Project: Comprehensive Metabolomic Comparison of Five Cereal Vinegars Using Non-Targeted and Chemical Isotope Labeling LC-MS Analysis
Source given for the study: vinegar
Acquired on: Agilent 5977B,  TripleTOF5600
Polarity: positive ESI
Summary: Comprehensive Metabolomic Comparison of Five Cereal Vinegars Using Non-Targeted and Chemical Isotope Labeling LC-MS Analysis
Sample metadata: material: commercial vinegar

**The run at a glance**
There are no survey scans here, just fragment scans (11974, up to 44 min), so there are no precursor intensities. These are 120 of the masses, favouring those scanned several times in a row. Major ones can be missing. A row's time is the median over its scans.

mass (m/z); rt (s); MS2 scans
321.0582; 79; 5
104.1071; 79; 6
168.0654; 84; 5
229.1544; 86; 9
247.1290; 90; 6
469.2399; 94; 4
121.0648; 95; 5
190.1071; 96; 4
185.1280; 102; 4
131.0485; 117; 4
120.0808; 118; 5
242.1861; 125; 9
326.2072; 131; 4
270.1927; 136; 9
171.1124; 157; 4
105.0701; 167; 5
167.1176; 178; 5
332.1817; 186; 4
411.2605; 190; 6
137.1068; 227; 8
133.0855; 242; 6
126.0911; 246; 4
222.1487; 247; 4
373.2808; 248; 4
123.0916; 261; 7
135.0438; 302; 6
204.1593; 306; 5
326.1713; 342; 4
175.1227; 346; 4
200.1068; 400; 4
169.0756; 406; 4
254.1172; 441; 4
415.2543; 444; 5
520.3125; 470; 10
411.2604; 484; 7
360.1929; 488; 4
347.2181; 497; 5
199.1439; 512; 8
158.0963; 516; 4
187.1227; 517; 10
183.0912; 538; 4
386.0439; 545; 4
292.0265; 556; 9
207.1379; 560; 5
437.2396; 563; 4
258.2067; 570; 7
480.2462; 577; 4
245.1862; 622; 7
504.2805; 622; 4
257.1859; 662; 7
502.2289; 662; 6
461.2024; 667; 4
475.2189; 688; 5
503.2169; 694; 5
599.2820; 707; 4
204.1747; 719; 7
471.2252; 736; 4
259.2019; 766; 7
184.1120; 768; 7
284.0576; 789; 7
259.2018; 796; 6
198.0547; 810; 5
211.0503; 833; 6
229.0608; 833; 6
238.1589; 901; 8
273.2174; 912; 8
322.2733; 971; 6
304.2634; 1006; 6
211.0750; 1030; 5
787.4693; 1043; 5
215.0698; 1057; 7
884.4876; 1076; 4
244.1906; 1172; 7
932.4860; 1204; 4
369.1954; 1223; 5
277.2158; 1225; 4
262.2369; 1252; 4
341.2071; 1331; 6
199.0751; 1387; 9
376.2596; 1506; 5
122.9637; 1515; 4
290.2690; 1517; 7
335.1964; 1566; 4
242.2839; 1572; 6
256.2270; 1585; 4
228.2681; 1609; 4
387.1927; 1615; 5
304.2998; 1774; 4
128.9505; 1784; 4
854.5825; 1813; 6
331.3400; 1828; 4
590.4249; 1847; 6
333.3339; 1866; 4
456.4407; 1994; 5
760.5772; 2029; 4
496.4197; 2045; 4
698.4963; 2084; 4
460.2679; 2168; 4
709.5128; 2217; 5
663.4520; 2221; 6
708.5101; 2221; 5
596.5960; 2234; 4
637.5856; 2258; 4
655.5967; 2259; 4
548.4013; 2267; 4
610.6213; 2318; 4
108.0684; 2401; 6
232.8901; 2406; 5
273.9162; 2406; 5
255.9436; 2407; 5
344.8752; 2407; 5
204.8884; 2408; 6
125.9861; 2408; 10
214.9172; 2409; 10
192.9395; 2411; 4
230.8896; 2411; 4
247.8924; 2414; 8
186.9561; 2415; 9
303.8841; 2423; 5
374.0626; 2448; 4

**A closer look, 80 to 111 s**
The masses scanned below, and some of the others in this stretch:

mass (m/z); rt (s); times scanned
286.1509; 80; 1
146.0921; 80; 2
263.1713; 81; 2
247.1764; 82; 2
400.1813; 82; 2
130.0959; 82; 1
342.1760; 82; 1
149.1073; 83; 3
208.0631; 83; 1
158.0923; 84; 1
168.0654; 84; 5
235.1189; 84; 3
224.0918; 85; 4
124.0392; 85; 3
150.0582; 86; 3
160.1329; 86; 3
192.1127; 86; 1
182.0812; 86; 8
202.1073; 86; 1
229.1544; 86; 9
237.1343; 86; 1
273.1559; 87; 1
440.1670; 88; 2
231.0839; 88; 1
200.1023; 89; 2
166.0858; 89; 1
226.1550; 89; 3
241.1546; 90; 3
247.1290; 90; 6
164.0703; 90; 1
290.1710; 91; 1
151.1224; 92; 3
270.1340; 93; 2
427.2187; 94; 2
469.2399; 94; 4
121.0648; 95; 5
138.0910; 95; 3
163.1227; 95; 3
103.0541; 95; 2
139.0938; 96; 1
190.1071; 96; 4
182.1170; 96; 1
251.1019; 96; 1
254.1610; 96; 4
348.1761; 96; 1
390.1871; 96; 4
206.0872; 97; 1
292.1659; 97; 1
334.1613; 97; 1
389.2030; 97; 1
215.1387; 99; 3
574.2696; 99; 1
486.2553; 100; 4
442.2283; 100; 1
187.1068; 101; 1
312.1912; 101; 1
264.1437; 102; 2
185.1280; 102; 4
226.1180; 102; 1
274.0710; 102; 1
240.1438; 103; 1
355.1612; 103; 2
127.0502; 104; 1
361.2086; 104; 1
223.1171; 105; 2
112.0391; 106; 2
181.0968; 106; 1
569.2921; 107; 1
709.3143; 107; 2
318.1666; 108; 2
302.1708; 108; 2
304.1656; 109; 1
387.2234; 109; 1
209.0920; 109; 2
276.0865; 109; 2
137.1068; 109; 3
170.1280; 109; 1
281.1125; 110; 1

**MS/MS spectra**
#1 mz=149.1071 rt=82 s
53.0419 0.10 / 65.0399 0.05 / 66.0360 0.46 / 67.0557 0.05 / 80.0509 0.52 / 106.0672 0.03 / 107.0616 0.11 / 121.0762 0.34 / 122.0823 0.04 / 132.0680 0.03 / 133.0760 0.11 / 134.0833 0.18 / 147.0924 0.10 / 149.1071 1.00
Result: C9H13N2+; most likely C9H12N2 as [M+H]+. No structure assigned.

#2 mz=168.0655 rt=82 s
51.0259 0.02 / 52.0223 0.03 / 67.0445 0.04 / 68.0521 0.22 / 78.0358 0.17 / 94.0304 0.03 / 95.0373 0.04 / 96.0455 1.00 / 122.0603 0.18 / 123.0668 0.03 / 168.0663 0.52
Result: Losses from the precursor: CH2O2 to 122.0603. Candidate ion formulas, none certain: C8H10NO3+ 0.97. If right, neutral C8H9NO3, [M+H]+. Assuming C8H10NO3+: fragment formulas: 122.0603 C7H8NO+, 96.0455 C5H6NO+. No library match.

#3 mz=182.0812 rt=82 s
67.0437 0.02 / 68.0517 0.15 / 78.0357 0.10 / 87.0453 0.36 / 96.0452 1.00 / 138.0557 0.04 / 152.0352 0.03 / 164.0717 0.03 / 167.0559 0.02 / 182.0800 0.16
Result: Likely Tyrosine, NC(Cc1ccc(O)cc1)C(=O)O (C9H11NO3, [M+H]+). This scan alone may not settle the call.
Ranked candidates for C9H11NO3 [M+H]+: Tyrosine, NC(Cc1ccc(O)cc1)C(=O)O, p=0.84; other, p=0.16
Annotated peaks: 182.0800 = precursor; 138.0557 = C7H8NO2+ (C2H4O lost); 96.0452 = C5H6NO+ (C4H6O2 lost)

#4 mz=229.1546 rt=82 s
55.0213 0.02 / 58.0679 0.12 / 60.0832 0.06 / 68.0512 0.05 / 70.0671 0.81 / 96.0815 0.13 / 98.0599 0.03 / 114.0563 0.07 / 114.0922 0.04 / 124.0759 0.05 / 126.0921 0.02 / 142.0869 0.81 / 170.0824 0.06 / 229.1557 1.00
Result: Best ion formula, uncertain: C11H21N2O3+. The call may need more than this one scan.
Annotated peaks: 229.1557 = precursor; 170.0824 = C8H12NO3+ (C3H9N lost); 142.0869 = C7H12NO2+ (C4H9NO lost); 124.0759 = C7H10NO+; 114.0922 = C6H12NO+; 96.0815 = C6H10N+

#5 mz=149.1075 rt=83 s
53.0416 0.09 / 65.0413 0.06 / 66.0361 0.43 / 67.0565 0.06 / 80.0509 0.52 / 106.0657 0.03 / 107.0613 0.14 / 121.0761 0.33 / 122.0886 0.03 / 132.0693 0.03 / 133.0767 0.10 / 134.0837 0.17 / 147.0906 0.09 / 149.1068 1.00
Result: C9H13N2+; most likely C9H12N2 as [M+H]+. No structure assigned.

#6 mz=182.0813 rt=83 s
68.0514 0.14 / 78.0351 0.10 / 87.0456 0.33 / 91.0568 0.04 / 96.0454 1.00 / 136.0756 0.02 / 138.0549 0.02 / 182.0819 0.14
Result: Likely Tyrosine, NC(Cc1ccc(O)cc1)C(=O)O (C9H11NO3, [M+H]+). This scan alone may not settle the call.
Ranked candidates for C9H11NO3 [M+H]+: Tyrosine, NC(Cc1ccc(O)cc1)C(=O)O, p=0.85; other, p=0.15
Annotated peaks: 182.0819 = precursor; 96.0454 = C5H6NO+ (C4H6O2 lost)

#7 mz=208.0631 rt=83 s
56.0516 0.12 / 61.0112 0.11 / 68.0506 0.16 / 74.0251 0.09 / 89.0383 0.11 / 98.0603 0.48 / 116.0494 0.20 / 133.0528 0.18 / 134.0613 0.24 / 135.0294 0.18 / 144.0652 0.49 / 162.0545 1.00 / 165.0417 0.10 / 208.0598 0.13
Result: Best ion formula, uncertain: C7H14NO4S+. The call may need more than this one scan.

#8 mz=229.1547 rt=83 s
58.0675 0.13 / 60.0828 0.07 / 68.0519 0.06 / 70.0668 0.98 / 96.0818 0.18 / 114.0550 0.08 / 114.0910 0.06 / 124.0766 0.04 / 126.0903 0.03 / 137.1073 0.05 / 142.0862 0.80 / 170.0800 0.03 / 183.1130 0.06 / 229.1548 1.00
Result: Best ion formula, uncertain: C11H21N2O3+. The call may need more than this one scan.

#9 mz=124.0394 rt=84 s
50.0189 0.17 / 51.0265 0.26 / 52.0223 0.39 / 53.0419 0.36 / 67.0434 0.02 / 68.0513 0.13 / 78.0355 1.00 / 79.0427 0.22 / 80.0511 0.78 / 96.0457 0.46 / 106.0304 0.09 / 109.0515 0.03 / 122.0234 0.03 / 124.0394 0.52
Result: Best ion formula, uncertain: C6H6NO2+. The call may need more than this one scan.

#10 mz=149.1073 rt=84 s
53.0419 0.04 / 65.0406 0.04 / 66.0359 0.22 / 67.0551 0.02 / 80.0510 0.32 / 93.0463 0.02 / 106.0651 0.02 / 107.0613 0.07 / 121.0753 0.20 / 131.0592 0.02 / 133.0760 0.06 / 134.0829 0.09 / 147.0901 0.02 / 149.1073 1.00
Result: Best ion formula, uncertain: C9H13N2+. The call may need more than this one scan.

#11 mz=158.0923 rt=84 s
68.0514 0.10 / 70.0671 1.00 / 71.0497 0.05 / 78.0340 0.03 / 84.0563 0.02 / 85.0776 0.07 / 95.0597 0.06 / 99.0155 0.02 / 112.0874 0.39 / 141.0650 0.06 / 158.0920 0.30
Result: Best ion formula, uncertain: C6H12N3O2+. The call may need more than this one scan. Much of the strong signal is not assigned to this ion.

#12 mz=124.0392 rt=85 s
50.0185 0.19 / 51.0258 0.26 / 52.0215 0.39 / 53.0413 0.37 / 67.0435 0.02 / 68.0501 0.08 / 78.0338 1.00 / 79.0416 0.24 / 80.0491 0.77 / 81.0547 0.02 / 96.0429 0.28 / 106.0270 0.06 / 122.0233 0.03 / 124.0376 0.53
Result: [M+H]+, C6H5NO2, n1cccc(C(=O)O)c1, nicotinic acid [level 2].
Annotated peaks: 80.0491 = C5H6N+ (CO2 lost); 79.0416 = C5H5N+•; 78.0338 = C5H4N+ (CH2O2 lost)

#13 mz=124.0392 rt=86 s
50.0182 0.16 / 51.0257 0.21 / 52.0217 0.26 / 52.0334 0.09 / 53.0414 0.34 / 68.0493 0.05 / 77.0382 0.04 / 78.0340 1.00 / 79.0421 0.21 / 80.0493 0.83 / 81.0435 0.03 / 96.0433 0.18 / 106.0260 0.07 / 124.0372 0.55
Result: nicotinic acid, C6H5NO2, [M+H]+, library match (level 2). SMILES O=C(O)c1cccnc1 The isomer Isonicotinic acid (O=C(O)c1ccncc1) fits about as well.
Annotated peaks: 80.0493 = C5H6N+ (CO2 lost); 79.0421 = C5H5N+•; 78.0340 = C5H4N+ (CH2O2 lost)

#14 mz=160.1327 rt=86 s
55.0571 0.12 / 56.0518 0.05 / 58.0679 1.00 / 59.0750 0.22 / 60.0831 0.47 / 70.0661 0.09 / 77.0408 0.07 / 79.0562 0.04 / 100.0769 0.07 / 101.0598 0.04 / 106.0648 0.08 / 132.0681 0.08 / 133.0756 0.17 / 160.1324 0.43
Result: Composition C8H18NO2+; not identified further. Much of the strong signal is not assigned to this ion.

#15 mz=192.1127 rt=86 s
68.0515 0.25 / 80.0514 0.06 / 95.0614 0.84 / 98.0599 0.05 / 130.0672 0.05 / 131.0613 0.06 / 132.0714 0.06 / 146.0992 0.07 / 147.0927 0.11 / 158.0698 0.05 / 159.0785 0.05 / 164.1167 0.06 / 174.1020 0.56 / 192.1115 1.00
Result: Losses from the precursor: H2O to 174.1020, CH3NO to 147.0927. Candidate ion formulas, none certain: C10H14N3O+ 0.93. If right, neutral C10H13N3O, [M+H]+. Assuming C10H14N3O+: fragments: 174.1020 C10H12N3+, 147.0927 C9H11N2+, 131.0613 C8H7N2+, 98.0599 C5H8NO+, 95.0614 C5H7N2+. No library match.

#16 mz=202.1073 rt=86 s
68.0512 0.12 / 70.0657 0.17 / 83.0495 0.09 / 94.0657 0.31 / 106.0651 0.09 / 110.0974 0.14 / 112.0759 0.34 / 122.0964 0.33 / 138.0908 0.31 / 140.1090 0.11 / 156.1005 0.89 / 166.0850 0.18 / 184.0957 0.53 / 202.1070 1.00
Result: Best ion formula, uncertain: C9H16NO4+. The call may need more than this one scan.

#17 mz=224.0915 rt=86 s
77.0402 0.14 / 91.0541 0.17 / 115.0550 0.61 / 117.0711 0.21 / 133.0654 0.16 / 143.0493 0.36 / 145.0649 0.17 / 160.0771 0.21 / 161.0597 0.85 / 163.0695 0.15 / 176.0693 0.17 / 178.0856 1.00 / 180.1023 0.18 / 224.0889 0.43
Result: C11H14NO4+; most likely C11H13NO4 as [M+H]+. No structure assigned.
Ranked candidates for C11H13NO4 [M+H]+: CC1(C(=O)O)NCCc2cc(O)c(O)cc21, p=0.33; CC1NC(C(=O)O)Cc2cc(O)c(O)cc21, p=0.17; other, p=0.50
Annotated peaks: 180.1023 = C10H14NO2+ (CO2 lost); 178.0856 = C10H12NO2+ (CH2O2 lost); 161.0597 = C10H9O2+ (CH5NO2 lost); 145.0649 = C10H9O+ (CH5NO3 lost); 143.0493 = C10H7O+; 133.0654 = C9H9O+ (C2H5NO3 lost); 117.0711 = C9H9+; 115.0550 = C9H7+; 91.0541 = C7H7+

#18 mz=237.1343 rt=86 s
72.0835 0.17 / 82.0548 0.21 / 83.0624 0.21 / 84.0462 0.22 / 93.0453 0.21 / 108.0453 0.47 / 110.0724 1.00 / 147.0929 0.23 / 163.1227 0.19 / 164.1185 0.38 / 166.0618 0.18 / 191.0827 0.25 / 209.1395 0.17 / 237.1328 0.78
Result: Losses from the precursor: CO to 209.1395. Candidate ion formulas, none certain: C11H17N4O2+ 0.83. Assuming C11H17N4O2+: fragments: 209.1395 C10H17N4O+, 191.0827 C10H11N2O2+, 166.0618 C7H8N3O2+, 164.1185 C9H14N3+, 163.1227 C10H15N2+, 147.0929 C9H11N2+, 110.0724 C5H8N3+, 108.0453 C6H6NO+, 93.0453 C5H5N2+. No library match. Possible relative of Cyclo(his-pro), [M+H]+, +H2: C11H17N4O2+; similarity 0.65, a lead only.

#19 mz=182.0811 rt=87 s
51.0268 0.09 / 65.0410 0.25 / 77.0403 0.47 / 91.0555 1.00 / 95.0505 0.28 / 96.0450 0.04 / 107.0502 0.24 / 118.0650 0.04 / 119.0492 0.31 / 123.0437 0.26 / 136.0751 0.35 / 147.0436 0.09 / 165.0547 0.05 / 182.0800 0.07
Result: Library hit: Tyrosine; C9H11NO3; [M+H]+; C(=O)(O)C(N)Cc1ccc(O)cc1.
Annotated peaks: 182.0800 = precursor; 165.0547 = C9H9O3+ (NH3 lost); 147.0436 = C9H7O2+ (H2O + NH3 lost); 136.0751 = C8H10NO+ tyrosine immonium; 123.0437 = C7H7O2+ (C2H5NO lost); 119.0492 = C8H7O+ (CH5NO2 lost); 118.0650 = C8H8N+ (CH2O2 + H2O lost); 107.0502 = C7H7O+ hydroxybenzyl; 91.0555 = C7H7+ benzyl/tropylium

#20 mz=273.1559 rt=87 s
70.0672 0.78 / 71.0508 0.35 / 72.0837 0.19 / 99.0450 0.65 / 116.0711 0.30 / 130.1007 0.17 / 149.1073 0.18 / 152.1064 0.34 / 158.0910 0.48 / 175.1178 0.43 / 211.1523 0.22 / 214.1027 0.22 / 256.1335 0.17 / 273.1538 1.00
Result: Fragments with one fitting formula: 149.1073 C9H13N2+, 116.0711 C5H10NO2+. Formula: undetermined. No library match.

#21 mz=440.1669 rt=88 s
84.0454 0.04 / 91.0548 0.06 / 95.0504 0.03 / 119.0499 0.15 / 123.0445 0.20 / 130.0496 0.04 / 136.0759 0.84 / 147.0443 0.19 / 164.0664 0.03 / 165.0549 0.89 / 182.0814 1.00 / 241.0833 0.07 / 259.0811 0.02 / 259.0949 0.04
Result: C19H26N3O9+; most likely C19H25N3O9 as [M+H]+. No structure assigned.
Ranked candidates for C19H25N3O9 [M+H]+: Glu-Glu-Tyr, NC(CCC(=O)O)C(=O)NC(CCC(=O)O)C(=O)NC(Cc1ccc(O)cc1)C(=O)O, p=0.43; other, p=0.57
Annotated peaks: 241.0833 = C10H13N2O5+; 182.0814 = C9H12NO3+; 165.0549 = C9H9O3+; 147.0443 = C9H7O2+; 136.0759 = C8H10NO+; 130.0496 = C5H8NO3+; 123.0445 = C7H7O2+; 119.0499 = C8H7O+; 91.0548 = C7H7+

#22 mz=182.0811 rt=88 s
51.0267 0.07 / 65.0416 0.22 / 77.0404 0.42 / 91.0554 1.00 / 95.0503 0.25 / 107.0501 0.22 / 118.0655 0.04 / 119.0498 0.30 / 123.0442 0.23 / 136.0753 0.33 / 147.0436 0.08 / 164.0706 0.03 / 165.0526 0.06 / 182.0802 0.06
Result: [M+H]+, C9H11NO3, NC(Cc1ccc(O)cc1)C(=O)O, Tyrosine [level 2] Regioisomers cannot be ruled out by MS2.
Annotated peaks: 182.0802 = precursor; 147.0436 = C9H7O2+ (H2O + NH3 lost); 136.0753 = C8H10NO+ tyrosine immonium; 123.0442 = C7H7O2+ (C2H5NO lost); 119.0498 = C8H7O+ (CH5NO2 lost); 118.0655 = C8H8N+ (CH2O2 + H2O lost); 107.0501 = C7H7O+ hydroxybenzyl; 95.0503 = C6H7O+ (C3H5NO2 lost); 91.0554 = C7H7+ benzyl/tropylium

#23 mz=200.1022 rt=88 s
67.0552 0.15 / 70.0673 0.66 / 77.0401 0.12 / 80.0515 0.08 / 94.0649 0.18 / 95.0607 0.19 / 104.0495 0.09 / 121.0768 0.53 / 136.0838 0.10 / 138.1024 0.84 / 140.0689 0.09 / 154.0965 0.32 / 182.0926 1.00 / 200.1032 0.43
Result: Composition C8H14N3O3+; not identified further.
Annotated peaks: 200.1032 = precursor; 182.0926 = C8H12N3O2+ (H2O lost); 138.1024 = C7H12N3+ (CH2O3 lost); 121.0768 = C7H9N2+ (CH5NO3 lost); 104.0495 = C7H6N+; 95.0607 = C5H7N2+; 94.0649 = C6H8N+; 67.0552 = C5H7+

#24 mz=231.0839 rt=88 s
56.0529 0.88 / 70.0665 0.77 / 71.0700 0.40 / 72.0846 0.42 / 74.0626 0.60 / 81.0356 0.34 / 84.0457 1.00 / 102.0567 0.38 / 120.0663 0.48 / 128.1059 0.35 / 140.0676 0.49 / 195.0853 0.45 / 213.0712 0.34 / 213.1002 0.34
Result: Formula: undetermined. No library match.

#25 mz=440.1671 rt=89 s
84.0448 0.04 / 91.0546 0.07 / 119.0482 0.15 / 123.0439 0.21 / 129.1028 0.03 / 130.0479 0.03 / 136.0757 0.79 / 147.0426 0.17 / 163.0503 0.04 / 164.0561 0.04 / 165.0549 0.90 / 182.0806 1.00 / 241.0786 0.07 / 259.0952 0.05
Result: C19H26N3O9+; most likely C19H25N3O9 as [M+H]+. No structure assigned. Class: Carboxylic acids and derivatives.
Ranked candidates for C19H25N3O9 [M+H]+: Glu-Glu-Tyr, NC(CCC(=O)O)C(=O)NC(CCC(=O)O)C(=O)NC(Cc1ccc(O)cc1)C(=O)O, p=0.43; other, p=0.57
Annotated peaks: 182.0806 = C9H12NO3+; 165.0549 = C9H9O3+; 164.0561 = C5H10NO5+; 163.0503 = C8H7N2O2+; 147.0426 = C7H5N3O+•; 136.0757 = C8H10NO+; 123.0439 = C7H7O2+; 91.0546 = C7H7+; 84.0448 = C4H6NO+

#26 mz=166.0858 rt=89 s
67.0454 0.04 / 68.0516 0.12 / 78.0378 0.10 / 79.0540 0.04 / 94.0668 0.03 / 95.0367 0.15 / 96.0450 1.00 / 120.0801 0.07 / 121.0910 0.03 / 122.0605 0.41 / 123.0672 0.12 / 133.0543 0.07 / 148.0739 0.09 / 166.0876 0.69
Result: C9H12NO2+; most likely C9H11NO2 as [M+H]+. No structure assigned.
Annotated peaks: 166.0876 = precursor; 123.0672 = C7H9NO+•; 122.0605 = C7H8NO+ (C2H4O lost); 120.0801 = C8H10N+ (CH2O2 lost); 96.0450 = C5H6NO+ (C4H6O lost); 95.0367 = C5H5NO+•; 79.0540 = C6H7+ (C3H5NO2 lost)

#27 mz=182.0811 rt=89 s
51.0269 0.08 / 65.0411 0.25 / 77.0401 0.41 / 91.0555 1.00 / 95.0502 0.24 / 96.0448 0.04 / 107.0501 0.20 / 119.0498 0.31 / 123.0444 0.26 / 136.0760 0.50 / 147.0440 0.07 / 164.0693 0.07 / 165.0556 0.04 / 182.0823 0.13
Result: Level 2: Tyrosine | C9H11NO3 | [M+H]+ | NC(Cc1ccc(O)cc1)C(=O)O.
Annotated peaks: 182.0823 = precursor; 165.0556 = C9H9O3+ (NH3 lost); 147.0440 = C9H7O2+ (H2O + NH3 lost); 136.0760 = C8H10NO+ tyrosine immonium; 123.0444 = C7H7O2+ (C2H5NO lost); 119.0498 = C8H7O+ (CH5NO2 lost); 107.0501 = C7H7O+ hydroxybenzyl; 95.0502 = C6H7O+ (C3H5NO2 lost)

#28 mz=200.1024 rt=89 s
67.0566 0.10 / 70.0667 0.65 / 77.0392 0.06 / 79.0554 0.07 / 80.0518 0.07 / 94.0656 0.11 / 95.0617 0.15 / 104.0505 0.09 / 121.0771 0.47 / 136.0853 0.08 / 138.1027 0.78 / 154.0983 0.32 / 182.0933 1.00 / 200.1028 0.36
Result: Composition C8H14N3O3+; not identified further.
Annotated peaks: 200.1028 = precursor; 182.0933 = C8H12N3O2+ (H2O lost); 154.0983 = C7H12N3O+ (CH2O2 lost); 138.1027 = C7H12N3+ (CH2O3 lost); 121.0771 = C7H9N2+ (CH5NO3 lost); 104.0505 = C7H6N+; 95.0617 = C5H7N2+; 94.0656 = C6H8N+; 79.0554 = C6H7+; 77.0392 = C6H5+

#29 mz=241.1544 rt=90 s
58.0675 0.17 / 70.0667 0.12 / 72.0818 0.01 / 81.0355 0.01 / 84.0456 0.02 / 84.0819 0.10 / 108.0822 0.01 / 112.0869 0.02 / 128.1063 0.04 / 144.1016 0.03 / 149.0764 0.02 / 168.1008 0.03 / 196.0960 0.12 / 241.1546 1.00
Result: Best ion formula, uncertain: C12H21N2O3+. The call may need more than this one scan.

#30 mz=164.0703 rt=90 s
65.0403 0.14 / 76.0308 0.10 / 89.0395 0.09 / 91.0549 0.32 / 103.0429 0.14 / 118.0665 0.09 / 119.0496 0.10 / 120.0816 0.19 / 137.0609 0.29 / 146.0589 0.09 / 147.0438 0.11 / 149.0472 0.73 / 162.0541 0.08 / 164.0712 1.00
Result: C9H10NO2+; most likely C9H9NO2 as [M+H]+. No structure assigned.
Ranked candidates for C9H9NO2 [M+H]+: 3,4-dihydroisoquinoline-6,7-diol, Oc1cc2c(cc1O)CCN=C2, p=0.28; 3,4-dihydroisoquinoline-7,8-diol, Oc1ccc2c(c1O)C=NCC2, p=0.06; other, p=0.66
Annotated peaks: 164.0712 = precursor; 149.0472 = C8H7NO2+•; 147.0438 = C9H7O2+ (NH3 lost); 137.0609 = C8H9O2+ (HCN lost); 120.0816 = C8H10N+ (CO2 lost); 119.0496 = C8H7O+ (CH3NO lost); 103.0429 = C7H5N+•; 91.0549 = C7H7+ (C2H3NO2 lost); 89.0395 = C7H5+ (C2H5NO2 lost); 76.0308 = C6H4+•

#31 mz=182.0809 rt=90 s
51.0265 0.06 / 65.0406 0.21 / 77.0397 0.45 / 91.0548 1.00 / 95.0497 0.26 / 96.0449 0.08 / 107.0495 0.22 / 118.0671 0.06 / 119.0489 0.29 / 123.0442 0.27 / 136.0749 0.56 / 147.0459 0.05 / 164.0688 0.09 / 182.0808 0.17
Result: Putatively Tyrosine (C9H11NO3, [M+H]+): C(N)(Cc1ccc(O)cc1)C(=O)O.
Annotated peaks: 182.0808 = precursor; 136.0749 = C8H10NO+ tyrosine immonium; 123.0442 = C7H7O2+ (C2H5NO lost); 119.0489 = C8H7O+ (CH5NO2 lost); 107.0495 = C7H7O+ hydroxybenzyl; 95.0497 = C6H7O+ (C3H5NO2 lost); 91.0548 = C7H7+ benzyl/tropylium; 77.0397 = C6H5+ phenyl

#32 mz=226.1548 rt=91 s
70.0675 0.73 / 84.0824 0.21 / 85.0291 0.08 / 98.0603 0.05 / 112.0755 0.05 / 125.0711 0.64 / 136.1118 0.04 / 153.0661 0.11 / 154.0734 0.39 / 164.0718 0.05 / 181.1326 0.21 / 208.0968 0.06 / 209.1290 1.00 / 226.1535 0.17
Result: C11H20N3O2+; most likely C11H19N3O2 as [M+H]+. No structure assigned.
Annotated peaks: 226.1535 = precursor; 209.1290 = C11H17N2O2+ (NH3 lost); 181.1326 = C10H17N2O+ (CH3NO lost); 154.0734 = C7H10N2O2+•; 153.0661 = C7H9N2O2+ (C4H11N lost); 136.1118 = C9H14N+ (C2H6N2O2 lost); 125.0711 = C6H9N2O+; 112.0755 = C6H10NO+; 98.0603 = C5H8NO+; 85.0291 = C4H5O2+

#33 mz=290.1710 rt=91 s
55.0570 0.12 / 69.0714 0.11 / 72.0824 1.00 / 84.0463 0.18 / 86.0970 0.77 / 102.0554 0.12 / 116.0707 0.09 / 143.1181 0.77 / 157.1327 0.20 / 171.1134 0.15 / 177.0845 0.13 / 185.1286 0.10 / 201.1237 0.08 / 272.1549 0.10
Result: Fragments with one fitting formula: 116.0707 C5H10NO2+, 102.0554 C4H8NO2+, 86.0970 C5H12N+. Often a marker: 86.0970 (leucine or isoleucine immonium); isomers are possible. Formula: undetermined. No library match.

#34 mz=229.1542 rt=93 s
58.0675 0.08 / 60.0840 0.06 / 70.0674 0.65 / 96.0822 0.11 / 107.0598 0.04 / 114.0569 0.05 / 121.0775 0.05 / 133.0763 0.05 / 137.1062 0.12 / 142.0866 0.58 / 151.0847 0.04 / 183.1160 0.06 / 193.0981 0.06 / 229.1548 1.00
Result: Composition C11H21N2O3+; not identified further. This scan alone may not settle the call.

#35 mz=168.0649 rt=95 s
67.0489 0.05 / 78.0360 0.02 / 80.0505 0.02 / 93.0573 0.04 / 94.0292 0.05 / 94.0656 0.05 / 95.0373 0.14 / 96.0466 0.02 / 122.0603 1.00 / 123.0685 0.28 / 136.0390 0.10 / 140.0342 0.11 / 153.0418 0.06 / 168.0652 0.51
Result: C8H10NO3+; most likely C8H9NO3 as [M+H]+. No structure assigned. Class: Pyridines and derivatives.
Annotated peaks: 168.0652 = precursor; 140.0342 = C6H6NO3+ (C2H4 lost); 136.0390 = C7H6NO2+ (CH4O lost); 123.0685 = C7H9NO+•; 122.0603 = C7H8NO+ (CH2O2 lost); 95.0373 = C5H5NO+•; 94.0656 = C6H8N+ (C2H2O3 lost); 94.0292 = C5H4NO+ (C3H6O2 lost)

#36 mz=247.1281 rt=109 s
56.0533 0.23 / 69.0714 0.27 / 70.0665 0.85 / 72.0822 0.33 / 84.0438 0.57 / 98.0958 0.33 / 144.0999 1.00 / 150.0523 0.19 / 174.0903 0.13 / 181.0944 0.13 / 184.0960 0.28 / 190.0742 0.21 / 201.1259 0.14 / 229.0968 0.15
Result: Fragments with one fitting formula: 98.0958 C6H12N+. Formula: undetermined. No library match.

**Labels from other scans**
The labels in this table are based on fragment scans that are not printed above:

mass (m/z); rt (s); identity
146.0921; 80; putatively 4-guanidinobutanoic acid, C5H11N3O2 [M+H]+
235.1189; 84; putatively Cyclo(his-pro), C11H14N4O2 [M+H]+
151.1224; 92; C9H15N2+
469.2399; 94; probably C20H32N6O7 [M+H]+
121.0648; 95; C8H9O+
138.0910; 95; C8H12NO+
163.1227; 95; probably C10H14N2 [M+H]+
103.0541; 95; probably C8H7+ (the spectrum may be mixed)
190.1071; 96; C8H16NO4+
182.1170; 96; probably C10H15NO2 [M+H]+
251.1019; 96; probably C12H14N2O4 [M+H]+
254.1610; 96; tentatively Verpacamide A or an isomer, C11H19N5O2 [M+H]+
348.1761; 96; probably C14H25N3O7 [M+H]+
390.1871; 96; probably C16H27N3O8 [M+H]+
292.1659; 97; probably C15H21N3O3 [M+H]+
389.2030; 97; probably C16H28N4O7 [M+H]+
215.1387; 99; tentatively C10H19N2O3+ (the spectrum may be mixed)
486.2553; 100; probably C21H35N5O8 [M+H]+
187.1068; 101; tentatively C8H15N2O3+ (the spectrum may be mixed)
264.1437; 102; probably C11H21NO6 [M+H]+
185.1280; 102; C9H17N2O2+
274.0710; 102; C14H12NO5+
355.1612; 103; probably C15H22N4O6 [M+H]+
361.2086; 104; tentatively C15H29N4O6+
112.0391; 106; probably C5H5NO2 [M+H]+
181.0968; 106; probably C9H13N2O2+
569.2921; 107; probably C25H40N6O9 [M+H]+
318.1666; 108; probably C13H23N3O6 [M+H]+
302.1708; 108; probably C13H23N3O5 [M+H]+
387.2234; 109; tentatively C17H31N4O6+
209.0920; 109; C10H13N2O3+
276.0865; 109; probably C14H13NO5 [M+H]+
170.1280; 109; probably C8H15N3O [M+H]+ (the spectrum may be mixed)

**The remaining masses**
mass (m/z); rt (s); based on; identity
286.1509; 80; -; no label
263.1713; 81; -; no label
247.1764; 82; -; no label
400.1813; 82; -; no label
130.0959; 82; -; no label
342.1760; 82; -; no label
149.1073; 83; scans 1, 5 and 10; probably C9H12N2 [M+H]+
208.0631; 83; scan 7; tentatively C7H14NO4S+
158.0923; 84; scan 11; tentatively C6H12N3O2+ (the spectrum may be mixed)
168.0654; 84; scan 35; probably C8H9NO3 [M+H]+
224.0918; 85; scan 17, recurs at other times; probably C11H13NO4 [M+H]+ (perhaps background, or a peak's tail)
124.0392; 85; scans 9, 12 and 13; putatively nicotinic acid, C6H5NO2 [M+H]+
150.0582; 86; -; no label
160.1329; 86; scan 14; probably C8H18NO2+ (the spectrum may be mixed)
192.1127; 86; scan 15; no label
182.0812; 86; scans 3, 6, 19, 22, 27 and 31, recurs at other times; likely Tyrosine, C9H11NO3 [M+H]+ (perhaps background, or a peak's tail)
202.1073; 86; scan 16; tentatively C9H16NO4+
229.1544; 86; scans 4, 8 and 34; tentatively C11H21N2O3+
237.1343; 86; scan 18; no label
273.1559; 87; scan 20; no label
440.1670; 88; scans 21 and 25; probably C19H25N3O9 [M+H]+
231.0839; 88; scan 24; no label
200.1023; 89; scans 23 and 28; C8H14N3O3+
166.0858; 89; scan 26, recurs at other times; probably C9H11NO2 [M+H]+ (perhaps background, or a peak's tail)
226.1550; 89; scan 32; probably C11H19N3O2 [M+H]+
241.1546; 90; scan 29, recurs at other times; tentatively C12H21N2O3+ (perhaps background, or a peak's tail)
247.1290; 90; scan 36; no label
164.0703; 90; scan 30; probably C9H9NO2 [M+H]+
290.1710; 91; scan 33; no label
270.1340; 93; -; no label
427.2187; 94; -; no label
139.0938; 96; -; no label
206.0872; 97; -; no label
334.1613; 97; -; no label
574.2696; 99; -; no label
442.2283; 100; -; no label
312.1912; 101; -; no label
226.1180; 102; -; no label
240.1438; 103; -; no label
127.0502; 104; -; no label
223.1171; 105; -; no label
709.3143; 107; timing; probably [2M+H]+ of the molecule that gives 355.1612 (C15H22N4O6)
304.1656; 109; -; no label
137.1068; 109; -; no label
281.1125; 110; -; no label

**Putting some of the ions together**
- At 103 s, 2 masses probably come from one molecule, C15H22N4O6: 355.1612 [M+H]+ and 709.3143 [2M+H]+.